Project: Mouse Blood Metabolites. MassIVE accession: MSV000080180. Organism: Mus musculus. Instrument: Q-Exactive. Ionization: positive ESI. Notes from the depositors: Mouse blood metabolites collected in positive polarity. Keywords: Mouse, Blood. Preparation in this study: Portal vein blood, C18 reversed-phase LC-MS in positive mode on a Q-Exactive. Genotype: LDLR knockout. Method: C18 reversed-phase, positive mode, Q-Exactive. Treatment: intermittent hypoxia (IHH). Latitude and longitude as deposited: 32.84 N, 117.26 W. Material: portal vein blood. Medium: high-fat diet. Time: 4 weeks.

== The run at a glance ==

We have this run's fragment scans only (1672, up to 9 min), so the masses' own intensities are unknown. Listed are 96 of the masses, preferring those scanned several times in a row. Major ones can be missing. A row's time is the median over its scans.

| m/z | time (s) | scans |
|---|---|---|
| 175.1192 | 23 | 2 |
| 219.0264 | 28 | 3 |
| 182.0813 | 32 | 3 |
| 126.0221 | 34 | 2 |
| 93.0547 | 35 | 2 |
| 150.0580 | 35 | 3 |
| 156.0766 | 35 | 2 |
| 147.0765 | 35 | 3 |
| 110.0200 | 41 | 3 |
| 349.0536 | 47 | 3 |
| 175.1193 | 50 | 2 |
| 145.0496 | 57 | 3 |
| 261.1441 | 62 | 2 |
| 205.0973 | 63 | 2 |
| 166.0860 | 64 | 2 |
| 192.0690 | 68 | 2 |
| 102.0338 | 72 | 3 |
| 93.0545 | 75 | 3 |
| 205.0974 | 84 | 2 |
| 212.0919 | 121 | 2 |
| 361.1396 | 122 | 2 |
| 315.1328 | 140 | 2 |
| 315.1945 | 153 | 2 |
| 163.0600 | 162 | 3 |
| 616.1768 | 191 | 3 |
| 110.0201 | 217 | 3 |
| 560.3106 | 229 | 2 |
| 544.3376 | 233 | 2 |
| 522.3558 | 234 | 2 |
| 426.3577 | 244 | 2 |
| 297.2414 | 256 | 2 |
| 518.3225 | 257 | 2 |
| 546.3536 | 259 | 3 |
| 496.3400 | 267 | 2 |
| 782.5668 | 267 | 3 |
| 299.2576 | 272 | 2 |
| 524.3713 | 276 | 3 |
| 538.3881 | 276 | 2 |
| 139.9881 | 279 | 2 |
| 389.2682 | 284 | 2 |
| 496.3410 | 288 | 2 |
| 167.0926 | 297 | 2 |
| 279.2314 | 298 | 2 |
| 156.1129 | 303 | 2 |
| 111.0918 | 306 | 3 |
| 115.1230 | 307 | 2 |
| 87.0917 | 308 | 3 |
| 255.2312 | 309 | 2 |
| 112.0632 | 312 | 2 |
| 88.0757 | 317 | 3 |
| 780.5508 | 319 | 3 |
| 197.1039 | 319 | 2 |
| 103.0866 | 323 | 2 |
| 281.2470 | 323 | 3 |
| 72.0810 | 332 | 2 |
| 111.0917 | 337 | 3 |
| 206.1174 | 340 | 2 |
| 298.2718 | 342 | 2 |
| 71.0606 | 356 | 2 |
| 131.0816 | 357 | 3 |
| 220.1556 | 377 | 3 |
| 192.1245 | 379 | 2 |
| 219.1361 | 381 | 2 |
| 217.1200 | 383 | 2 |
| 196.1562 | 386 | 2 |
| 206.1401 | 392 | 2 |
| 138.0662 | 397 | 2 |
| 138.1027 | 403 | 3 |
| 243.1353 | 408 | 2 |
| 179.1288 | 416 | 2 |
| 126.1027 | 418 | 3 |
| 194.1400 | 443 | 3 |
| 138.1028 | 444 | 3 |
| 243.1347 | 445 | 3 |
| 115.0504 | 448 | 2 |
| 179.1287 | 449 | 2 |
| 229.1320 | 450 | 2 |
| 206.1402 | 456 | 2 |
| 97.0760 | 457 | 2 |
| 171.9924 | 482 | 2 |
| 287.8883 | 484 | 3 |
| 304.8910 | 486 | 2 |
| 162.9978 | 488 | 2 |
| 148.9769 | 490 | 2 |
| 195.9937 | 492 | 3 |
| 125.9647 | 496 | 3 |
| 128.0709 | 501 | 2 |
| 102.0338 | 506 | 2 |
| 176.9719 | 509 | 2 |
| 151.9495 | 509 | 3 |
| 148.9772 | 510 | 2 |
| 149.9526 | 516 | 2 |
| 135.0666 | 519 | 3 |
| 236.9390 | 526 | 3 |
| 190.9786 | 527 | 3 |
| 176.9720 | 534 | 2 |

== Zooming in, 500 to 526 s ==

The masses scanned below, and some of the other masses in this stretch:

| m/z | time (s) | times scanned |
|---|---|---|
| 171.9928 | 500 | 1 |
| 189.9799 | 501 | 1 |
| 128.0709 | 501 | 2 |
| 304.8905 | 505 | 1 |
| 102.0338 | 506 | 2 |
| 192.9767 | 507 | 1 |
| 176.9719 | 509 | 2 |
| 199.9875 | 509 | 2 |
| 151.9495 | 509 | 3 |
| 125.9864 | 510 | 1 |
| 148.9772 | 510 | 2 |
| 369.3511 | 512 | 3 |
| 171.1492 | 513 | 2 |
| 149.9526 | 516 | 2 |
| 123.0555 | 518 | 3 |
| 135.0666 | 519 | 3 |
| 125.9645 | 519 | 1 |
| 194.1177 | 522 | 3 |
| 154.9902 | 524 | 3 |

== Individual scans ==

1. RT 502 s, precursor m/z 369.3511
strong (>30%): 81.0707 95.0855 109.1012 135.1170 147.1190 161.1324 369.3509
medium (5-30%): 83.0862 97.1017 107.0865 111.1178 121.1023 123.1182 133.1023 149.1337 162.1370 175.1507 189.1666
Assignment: The ion is C27H45+. Likely class: Steroids and steroid derivatives.
Fragment ions:
369.3509: C27H45+ precursor
161.1324: C12H17+
149.1337: C11H17+
135.1170: C10H15+
133.1023: C10H13+
121.1023: C9H13+
111.1178: C8H15+
109.1012: C8H13+
107.0865: C8H11+
97.1017: C7H13+
95.0855: C7H11+
83.0862: C6H11+
81.0707: C6H9+
Ranked candidates:
0.18 Cholestan-3-One, CC(C)CCCC(C)C1CCC2C3CCC4CC(=O)CCC4(C)C3CCC12C as [M+H-H2O]+
0.07 5-beta-cholestan-3-beta,6-beta-diol, CC(C)CCCC(C)C1CCC2C3CC(O)C4CC(O)CCC4(C)C3CCC12C as [M+H-2H2O]+
0.06 5beta-cholestane-3alpha,7alpha-diol, CC(C)CCCC(C)C1CCC2C3C(O)CC4CC(O)CCC4(C)C3CCC12C as [M+H-2H2O]+
0.06 5alpha-Hydroxycholesterol, CC(C)CCCC(C)C1CCC2C3CCC4(O)CC(O)CCC4(C)C3CCC12C as [M+H-2H2O]+
0.05 CC(C)CCCC(C)C1CCC2C3CCC4CC(O)CC(O)C4(C)C3CCC12C as [M+H-2H2O]+
0.58 something else

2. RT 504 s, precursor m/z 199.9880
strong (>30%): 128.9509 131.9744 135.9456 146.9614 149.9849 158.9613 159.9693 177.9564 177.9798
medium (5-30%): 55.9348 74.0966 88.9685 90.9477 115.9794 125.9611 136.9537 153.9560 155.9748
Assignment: Likely inorganic or metal-containing ion.

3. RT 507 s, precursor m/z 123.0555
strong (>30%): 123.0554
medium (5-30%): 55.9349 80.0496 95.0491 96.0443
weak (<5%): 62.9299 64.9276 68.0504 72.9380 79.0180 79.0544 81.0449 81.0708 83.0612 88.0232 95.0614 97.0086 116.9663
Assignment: Ion C6H7N2O+, likely [M+H]+ of C6H6N2O; structure open.

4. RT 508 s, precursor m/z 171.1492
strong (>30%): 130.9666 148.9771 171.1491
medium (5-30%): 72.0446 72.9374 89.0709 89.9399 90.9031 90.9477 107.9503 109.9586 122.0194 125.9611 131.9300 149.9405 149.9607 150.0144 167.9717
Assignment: Best ion formula, uncertain: C9H19N2O+. The call may need more than this one scan. Some main peaks are unassigned, so the spectrum may be mixed.

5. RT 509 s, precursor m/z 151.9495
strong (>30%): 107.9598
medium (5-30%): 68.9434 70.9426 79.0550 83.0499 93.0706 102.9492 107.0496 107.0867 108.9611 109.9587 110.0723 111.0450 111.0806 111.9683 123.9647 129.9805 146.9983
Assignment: Likely inorganic or metal-containing ion.

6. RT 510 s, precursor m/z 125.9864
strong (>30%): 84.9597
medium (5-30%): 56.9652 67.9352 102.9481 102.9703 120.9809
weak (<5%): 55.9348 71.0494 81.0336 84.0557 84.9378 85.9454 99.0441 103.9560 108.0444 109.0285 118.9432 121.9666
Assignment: Probably not a sample metabolite as such: calcium adduct ion, CaC3H4NO2+.

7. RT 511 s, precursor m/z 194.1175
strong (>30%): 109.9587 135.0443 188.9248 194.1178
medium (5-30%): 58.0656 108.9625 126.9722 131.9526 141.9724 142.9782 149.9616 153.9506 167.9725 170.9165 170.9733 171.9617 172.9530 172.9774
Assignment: Best ion formula, uncertain: C11H16NO2+.

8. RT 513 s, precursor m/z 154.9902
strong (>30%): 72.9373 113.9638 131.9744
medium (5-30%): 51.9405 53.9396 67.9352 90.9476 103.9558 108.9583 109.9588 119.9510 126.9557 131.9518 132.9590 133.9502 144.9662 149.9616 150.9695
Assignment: Likely inorganic or metal-containing ion.

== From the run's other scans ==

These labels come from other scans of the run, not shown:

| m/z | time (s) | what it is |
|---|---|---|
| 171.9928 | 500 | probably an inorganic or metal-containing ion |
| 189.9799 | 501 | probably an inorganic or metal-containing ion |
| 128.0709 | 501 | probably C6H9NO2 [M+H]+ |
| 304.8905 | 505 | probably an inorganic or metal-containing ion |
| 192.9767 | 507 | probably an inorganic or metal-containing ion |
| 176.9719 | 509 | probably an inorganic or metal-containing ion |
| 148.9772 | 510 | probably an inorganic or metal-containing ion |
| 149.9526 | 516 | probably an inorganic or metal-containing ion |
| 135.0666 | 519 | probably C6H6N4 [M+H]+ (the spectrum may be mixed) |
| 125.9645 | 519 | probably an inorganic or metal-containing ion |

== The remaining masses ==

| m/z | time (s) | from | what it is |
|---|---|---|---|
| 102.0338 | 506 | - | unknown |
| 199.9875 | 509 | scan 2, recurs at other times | probably an inorganic or metal-containing ion (perhaps background, or a peak's tail) |
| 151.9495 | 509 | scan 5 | probably an inorganic or metal-containing ion |
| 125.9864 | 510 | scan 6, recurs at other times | probably a calcium adduct ion (perhaps background, or a peak's tail) |
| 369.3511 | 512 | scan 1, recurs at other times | C27H45+ (perhaps background, or a peak's tail) |
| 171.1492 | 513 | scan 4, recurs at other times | tentatively C9H19N2O+ (the spectrum may be mixed) (perhaps background, or a peak's tail) |
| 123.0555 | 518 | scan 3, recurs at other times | probably C6H6N2O [M+H]+ (perhaps background, or a peak's tail) |
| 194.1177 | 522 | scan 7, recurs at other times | tentatively C11H16NO2+ (perhaps background, or a peak's tail) |
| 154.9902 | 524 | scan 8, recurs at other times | probably an inorganic or metal-containing ion (perhaps background, or a peak's tail) |